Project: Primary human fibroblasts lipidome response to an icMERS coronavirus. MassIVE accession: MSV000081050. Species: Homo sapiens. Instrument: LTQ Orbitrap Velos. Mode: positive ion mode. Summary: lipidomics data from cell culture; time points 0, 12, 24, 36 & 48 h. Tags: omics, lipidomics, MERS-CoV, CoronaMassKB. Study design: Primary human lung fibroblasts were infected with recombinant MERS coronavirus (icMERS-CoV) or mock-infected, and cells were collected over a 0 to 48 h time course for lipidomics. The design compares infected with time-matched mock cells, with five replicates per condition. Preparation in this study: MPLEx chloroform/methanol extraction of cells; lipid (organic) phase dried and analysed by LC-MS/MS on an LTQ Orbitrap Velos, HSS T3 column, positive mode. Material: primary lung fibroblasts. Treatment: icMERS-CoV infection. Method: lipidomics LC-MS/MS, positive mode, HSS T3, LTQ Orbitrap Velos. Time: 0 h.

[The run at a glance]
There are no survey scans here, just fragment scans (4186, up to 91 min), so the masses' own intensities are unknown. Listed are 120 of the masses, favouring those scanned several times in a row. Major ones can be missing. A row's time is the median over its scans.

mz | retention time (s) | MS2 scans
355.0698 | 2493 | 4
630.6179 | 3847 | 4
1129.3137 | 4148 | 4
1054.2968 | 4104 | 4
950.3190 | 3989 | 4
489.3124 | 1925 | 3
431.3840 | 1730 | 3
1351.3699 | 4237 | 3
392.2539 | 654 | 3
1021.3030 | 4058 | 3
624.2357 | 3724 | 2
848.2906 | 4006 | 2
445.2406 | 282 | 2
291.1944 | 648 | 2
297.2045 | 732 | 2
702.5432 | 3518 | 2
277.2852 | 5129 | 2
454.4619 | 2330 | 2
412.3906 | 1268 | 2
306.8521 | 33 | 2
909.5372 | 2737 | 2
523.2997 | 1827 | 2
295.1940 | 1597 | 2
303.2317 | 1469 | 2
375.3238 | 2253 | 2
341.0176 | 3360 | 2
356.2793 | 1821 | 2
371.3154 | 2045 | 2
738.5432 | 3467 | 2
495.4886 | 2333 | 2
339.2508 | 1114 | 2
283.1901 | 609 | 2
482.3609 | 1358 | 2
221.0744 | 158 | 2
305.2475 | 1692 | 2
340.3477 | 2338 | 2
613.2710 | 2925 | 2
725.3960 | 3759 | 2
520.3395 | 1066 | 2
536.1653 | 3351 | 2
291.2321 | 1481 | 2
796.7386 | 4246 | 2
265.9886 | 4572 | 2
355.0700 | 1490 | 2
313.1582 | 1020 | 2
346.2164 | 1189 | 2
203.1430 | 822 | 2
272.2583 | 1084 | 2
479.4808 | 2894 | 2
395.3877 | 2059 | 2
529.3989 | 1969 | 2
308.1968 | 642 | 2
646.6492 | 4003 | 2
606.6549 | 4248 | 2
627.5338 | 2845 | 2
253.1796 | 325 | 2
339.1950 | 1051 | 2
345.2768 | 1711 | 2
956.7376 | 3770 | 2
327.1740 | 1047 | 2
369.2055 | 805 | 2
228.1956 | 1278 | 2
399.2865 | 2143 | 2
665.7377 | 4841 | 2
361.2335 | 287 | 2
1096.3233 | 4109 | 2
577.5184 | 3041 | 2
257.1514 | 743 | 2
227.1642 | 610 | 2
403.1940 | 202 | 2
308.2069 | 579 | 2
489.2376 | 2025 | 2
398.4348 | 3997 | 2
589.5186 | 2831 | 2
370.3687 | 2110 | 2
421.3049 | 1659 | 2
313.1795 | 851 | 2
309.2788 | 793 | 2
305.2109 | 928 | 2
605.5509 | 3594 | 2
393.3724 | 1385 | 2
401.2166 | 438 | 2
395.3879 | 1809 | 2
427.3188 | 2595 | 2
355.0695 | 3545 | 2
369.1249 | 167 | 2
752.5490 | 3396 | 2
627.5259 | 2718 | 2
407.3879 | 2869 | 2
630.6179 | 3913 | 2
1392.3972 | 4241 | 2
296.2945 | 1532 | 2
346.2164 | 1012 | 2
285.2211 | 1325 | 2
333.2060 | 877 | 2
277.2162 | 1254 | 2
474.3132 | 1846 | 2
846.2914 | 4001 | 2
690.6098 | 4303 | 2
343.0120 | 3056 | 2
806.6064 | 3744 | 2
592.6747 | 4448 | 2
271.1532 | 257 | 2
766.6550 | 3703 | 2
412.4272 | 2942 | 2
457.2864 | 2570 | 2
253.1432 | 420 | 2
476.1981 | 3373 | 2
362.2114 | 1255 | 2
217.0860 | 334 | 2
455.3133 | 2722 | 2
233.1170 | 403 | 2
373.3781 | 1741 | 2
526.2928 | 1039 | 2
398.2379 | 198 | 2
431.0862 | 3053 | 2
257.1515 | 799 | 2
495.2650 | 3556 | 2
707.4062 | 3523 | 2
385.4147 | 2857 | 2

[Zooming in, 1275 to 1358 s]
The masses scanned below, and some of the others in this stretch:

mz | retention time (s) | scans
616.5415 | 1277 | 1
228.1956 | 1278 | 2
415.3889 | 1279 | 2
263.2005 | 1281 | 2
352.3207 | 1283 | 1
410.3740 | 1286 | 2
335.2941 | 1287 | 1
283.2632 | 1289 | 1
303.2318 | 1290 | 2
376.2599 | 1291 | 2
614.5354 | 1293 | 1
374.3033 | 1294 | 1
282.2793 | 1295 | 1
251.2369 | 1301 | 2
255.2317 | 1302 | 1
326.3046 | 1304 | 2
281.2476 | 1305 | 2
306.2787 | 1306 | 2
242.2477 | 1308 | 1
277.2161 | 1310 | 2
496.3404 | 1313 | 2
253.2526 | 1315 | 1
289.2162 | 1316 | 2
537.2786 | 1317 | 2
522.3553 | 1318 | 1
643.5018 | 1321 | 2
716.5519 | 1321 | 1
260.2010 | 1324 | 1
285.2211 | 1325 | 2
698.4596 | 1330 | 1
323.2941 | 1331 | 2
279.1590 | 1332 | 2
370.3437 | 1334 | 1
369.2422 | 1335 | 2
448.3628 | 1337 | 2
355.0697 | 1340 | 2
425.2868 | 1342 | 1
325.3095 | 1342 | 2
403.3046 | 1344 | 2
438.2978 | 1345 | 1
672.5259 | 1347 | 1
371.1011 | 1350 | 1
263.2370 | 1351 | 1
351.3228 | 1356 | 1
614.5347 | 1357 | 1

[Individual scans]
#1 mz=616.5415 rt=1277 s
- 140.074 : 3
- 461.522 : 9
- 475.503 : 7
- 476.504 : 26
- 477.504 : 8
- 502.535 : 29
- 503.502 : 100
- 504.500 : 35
Best ion formula, uncertain: C36H72NO6+. The selected precursor is its M+2 isotope peak.

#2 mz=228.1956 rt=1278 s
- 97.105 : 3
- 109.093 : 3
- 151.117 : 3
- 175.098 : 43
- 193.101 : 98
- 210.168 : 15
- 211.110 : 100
Ion formula C13H26NO2+; adduct and structure open. A better scan would help confirm this. Much of the strong signal is not assigned to this ion.

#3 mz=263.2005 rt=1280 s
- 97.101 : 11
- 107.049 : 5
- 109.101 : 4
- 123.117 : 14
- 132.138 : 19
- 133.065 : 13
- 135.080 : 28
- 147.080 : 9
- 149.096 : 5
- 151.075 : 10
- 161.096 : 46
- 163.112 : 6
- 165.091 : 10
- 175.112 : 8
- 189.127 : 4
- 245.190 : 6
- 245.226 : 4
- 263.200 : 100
Ion C17H27O2+, likely [M+H]+ of C17H26O2; structure open.
Fragment ions:
97.101: C7H13+
107.049: C7H7O+
109.101: C8H13+
123.117: C9H15+
133.065: C9H9O+
135.080: C9H11O+
147.080: C10H11O+
149.096: C10H13O+
151.075: C9H11O2+
161.096: C11H13O+
163.112: C11H15O+
165.091: C10H13O2+ (C7H14 lost)
175.112: C12H15O+ (C5H12O lost)
189.127: C13H17O+ (C4H10O lost)
245.190: C17H25O+ (H2O lost)
263.200: C17H27O2+ precursor

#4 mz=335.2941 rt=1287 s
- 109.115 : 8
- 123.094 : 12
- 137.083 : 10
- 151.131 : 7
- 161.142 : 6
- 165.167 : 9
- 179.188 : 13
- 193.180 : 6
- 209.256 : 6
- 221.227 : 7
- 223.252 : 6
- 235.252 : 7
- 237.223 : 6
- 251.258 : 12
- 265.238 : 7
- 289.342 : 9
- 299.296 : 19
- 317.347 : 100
Ion formula C22H39O2+; adduct and structure open. A better scan would help confirm this. Much of the strong signal is not assigned to this ion.

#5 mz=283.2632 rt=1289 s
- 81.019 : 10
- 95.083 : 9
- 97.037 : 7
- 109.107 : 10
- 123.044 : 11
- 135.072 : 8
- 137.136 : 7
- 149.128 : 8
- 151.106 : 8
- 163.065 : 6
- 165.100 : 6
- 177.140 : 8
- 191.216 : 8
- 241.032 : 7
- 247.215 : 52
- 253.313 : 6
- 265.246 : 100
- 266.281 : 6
Best ion formula, uncertain: C18H35O2+. Much of the strong signal is not assigned to this ion.

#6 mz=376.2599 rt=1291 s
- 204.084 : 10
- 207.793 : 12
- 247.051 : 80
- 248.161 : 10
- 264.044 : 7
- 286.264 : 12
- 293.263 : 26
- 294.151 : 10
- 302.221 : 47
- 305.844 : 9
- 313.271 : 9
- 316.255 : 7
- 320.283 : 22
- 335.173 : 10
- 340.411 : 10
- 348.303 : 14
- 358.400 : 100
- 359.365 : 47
Best ion formula, uncertain: C21H34N3O3+. A better scan would help confirm this.

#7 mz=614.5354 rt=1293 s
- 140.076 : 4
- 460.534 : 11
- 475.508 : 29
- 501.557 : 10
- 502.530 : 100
Reads as inorganic or metal-containing ion.

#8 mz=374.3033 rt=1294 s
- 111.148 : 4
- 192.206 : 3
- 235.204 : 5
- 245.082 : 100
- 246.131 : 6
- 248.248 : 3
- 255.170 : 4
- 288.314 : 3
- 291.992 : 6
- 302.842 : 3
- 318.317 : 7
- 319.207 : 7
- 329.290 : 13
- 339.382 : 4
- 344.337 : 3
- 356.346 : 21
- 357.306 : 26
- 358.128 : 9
Ion formula C22H41NNaO2+; adduct and structure open. Another ion of the same compound would help confirm this.

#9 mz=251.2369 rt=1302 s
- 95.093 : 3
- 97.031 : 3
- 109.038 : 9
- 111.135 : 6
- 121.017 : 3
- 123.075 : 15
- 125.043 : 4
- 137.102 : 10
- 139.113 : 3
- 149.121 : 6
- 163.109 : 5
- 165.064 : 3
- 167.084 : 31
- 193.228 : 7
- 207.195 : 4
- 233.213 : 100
Ion formula C17H31O+; adduct and structure open. A better scan would help confirm this. Much of the strong signal is not assigned to this ion.

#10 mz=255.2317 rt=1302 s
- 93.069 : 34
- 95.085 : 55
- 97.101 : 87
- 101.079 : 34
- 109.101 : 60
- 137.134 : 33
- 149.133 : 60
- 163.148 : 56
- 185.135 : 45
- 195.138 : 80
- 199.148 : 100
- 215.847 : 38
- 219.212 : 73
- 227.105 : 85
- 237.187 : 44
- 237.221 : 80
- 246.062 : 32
Ion formula C16H31O2+; adduct and structure open.

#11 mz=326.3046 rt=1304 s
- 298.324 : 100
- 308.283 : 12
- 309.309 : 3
Ion formula C20H40NO2+; adduct and structure open. A better scan would help confirm this. Much of the strong signal is not assigned to this ion.

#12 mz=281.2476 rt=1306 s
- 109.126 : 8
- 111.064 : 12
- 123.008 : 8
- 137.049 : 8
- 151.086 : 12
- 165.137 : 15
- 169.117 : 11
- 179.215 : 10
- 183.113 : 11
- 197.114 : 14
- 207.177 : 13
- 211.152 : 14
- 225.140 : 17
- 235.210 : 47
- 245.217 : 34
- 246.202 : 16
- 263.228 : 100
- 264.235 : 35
Ion formula C18H33O2+; adduct and structure open. A better scan would help confirm this. Much of the strong signal is not assigned to this ion.

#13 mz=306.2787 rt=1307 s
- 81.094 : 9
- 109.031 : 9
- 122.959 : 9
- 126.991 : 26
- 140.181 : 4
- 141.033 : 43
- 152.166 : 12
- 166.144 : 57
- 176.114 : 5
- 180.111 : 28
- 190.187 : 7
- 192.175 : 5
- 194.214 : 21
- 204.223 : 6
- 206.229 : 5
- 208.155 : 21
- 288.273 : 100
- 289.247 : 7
Best ion formula, uncertain: C20H36NO+. Much of the strong signal is not assigned to this ion.

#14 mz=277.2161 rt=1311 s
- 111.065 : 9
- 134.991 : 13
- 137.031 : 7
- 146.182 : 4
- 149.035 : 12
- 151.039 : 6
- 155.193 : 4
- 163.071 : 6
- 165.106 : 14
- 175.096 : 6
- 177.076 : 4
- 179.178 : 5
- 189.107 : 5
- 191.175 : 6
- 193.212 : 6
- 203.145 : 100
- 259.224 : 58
Ion formula C18H29O2+; adduct and structure open. A better scan would help confirm this.

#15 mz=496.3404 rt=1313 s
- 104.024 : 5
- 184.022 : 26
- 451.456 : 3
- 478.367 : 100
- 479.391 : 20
Ion formula C24H51NO7P+; adduct and structure open. A better scan would help confirm this. Much of the strong signal is not assigned to this ion.

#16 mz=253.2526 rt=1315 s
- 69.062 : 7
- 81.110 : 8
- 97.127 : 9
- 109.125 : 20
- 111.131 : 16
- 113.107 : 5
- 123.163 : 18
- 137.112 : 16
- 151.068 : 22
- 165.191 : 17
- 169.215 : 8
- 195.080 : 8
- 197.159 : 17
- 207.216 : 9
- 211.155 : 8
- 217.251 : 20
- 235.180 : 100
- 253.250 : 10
Ion formula C17H33O+; adduct and structure open. A better scan would help confirm this. Much of the strong signal is not assigned to this ion.

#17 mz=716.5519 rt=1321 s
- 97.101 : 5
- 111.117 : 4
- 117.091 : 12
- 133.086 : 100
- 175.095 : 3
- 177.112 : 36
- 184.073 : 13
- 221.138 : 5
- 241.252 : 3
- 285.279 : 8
Tentatively CCCCCCCCCCCCCCOCCOCCOCCOCCOCCOCCOCCOCCOCCOCCOCCO or a related isomer (C36H74O12, [M+NH4]+).
Fragment ions:
97.101: C7H13+
111.117: C8H15+
117.091: C6H13O2+
133.086: C6H13O3+
177.112: C8H17O4+
221.138: C10H21O5+
285.279: C18H37O2+

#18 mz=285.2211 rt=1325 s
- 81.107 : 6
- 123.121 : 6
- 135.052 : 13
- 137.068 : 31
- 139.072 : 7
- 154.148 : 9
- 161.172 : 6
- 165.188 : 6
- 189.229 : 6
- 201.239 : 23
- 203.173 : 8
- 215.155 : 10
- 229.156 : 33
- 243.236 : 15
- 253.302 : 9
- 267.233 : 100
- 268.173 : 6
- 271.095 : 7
Ion formula C20H29O+; adduct and structure open. A better scan would help confirm this. Much of the strong signal is not assigned to this ion.

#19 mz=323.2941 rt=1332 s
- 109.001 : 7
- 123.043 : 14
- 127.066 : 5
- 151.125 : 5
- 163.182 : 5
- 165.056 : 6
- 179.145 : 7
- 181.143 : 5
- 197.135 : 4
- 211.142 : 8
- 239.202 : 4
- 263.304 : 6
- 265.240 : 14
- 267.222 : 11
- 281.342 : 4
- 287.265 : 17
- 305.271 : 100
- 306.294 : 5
Ion formula C21H39O2+; adduct and structure open. A better scan would help confirm this. Much of the strong signal is not assigned to this ion.

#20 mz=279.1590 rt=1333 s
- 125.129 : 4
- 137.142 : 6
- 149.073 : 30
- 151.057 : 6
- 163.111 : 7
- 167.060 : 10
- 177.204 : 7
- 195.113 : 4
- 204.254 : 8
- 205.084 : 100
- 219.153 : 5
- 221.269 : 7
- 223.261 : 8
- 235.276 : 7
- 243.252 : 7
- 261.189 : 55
Best ion formula, uncertain: C16H23O4+.

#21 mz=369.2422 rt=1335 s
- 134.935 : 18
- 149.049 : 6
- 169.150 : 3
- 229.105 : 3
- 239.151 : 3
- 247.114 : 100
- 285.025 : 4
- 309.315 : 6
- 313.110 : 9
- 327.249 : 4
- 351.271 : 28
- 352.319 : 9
Ion formula C24H33O3+; adduct and structure open. A better scan would help confirm this. Much of the strong signal is not assigned to this ion.

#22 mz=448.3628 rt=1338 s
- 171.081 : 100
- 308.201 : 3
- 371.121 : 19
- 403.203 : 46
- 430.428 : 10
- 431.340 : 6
Ion formula C24H50NO6+; adduct and structure open. A better scan would help confirm this.

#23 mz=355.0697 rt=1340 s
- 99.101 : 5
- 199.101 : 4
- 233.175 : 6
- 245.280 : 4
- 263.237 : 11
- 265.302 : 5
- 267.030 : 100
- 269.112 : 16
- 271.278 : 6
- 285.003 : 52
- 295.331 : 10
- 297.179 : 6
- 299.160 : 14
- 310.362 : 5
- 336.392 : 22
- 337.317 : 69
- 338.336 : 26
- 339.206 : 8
Reads as siloxane background ion. A better scan would help confirm this.

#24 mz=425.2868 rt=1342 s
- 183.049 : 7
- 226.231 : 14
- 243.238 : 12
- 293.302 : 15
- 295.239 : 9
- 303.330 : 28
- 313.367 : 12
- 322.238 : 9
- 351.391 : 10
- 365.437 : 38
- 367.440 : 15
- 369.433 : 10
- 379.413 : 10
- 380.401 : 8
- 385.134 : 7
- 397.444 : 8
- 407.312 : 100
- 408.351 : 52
Best ion formula, uncertain: C22H42NaO6+. Another ion of the same compound would help confirm this.

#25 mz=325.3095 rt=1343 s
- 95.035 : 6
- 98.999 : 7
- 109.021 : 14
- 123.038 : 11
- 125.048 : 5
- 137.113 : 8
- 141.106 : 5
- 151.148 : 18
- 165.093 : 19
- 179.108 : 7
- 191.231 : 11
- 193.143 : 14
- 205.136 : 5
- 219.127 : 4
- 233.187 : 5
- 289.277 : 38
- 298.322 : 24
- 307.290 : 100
Ion formula C21H41O2+; adduct and structure open. A better scan would help confirm this. Much of the strong signal is not assigned to this ion.

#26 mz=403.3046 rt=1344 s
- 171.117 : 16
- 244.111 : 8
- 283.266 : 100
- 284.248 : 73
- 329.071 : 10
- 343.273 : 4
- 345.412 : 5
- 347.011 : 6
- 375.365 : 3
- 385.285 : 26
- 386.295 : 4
Best ion formula, uncertain: C22H43O6+. A better scan would help confirm this.

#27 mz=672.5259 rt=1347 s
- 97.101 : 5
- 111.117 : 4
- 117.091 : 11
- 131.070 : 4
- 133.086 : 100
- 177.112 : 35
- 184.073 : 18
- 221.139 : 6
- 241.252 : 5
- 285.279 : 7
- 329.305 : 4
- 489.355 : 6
Tentatively CCCCCCCCCCCCCCOCCOCCOCCOCCOCCOCCOCCOCCOCCOCCO or a related isomer (C34H70O11, [M+NH4]+). Likely class: Organooxygen compounds.
Fragment ions:
97.101: C7H13+
117.091: C6H13O2+
131.070: C6H11O3+
133.086: C6H13O3+
177.112: C8H17O4+
221.139: C10H21O5+
241.252: C16H33O+
285.279: C18H37O2+
Structure candidates for C34H70O11 [M+NH4]+, most likely first:
0.33 CCCCCCCCCCCCCCOCCOCCOCCOCCOCCOCCOCCOCCOCCOCCO
0.67 something else

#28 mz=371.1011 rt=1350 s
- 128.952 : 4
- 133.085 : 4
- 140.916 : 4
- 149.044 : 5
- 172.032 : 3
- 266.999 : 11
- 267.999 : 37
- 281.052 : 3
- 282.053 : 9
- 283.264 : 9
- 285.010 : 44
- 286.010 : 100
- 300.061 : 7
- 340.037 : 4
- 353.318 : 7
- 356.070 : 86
Reads as siloxane background ion. A better scan would help confirm this.

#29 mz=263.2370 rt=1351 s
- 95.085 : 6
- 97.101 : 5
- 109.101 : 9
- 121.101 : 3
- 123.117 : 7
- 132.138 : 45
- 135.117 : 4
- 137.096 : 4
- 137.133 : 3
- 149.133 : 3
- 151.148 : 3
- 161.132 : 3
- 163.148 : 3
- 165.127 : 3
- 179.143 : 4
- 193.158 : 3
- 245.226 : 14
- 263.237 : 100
Ion formula C18H31O+; adduct and structure open.

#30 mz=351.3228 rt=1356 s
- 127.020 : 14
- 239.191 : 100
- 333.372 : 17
Best ion formula, uncertain: C19H39N6+. A better scan would help confirm this. Much of the strong signal is not assigned to this ion.

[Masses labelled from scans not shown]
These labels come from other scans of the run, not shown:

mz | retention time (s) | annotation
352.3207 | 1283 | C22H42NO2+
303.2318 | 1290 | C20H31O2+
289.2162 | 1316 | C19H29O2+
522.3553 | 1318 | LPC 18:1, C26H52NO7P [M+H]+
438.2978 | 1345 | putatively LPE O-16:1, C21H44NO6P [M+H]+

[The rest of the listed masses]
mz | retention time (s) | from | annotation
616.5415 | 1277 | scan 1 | perhaps an isotope peak of C36H72NO6+
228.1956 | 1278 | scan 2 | probably C13H26NO2+ (the spectrum may be mixed)
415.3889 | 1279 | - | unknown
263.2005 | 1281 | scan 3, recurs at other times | probably C17H26O2 [M+H]+ (perhaps background, or a peak's tail)
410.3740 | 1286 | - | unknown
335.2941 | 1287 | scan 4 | probably C22H39O2+ (the spectrum may be mixed)
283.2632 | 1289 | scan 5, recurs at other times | tentatively C18H35O2+ (the spectrum may be mixed) (perhaps background, or a peak's tail)
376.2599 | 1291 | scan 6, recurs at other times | tentatively C21H34N3O3+ (perhaps background, or a peak's tail)
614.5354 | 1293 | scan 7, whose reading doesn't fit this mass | unknown
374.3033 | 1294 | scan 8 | probably C22H41NNaO2+
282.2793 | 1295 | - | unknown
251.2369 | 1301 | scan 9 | probably C17H31O+ (the spectrum may be mixed)
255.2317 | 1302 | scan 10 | probably C16H31O2+
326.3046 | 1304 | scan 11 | probably C20H40NO2+ (the spectrum may be mixed)
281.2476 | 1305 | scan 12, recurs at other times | probably C18H33O2+ (the spectrum may be mixed) (perhaps background, or a peak's tail)
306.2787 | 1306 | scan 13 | tentatively C20H36NO+ (the spectrum may be mixed)
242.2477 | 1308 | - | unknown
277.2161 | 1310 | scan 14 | probably C18H29O2+
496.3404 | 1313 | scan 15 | probably C24H51NO7P+ (the spectrum may be mixed)
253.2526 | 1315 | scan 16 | probably C17H33O+ (the spectrum may be mixed)
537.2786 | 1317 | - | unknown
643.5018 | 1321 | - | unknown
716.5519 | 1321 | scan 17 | tentatively CCCCCCCCCCCCCCOCCOCCOCCOCCOCCOCCOCCOCCOCCOCCOCCO or an isomer, C36H74O12 [M+NH4]+, usually a lab contaminant
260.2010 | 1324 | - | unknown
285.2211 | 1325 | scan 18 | probably C20H29O+ (the spectrum may be mixed)
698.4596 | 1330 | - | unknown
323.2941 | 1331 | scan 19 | probably C21H39O2+ (the spectrum may be mixed)
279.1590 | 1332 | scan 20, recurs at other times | tentatively C16H23O4+ (perhaps background, or a peak's tail)
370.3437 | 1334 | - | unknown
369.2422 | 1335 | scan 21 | probably C24H33O3+ (the spectrum may be mixed)
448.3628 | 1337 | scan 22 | probably C24H50NO6+
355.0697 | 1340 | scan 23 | probably a siloxane background ion
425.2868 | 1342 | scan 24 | tentatively C22H42NaO6+
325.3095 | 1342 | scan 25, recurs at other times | probably C21H41O2+ (the spectrum may be mixed) (perhaps background, or a peak's tail)
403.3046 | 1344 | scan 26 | tentatively C22H43O6+
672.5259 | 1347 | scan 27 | tentatively CCCCCCCCCCCCCCOCCOCCOCCOCCOCCOCCOCCOCCOCCOCCO or an isomer, C34H70O11 [M+NH4]+, usually a lab contaminant
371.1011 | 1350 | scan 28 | probably a siloxane background ion
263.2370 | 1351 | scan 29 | probably C18H31O+
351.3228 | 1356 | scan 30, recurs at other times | tentatively C19H39N6+ (the spectrum may be mixed) (perhaps background, or a peak's tail)
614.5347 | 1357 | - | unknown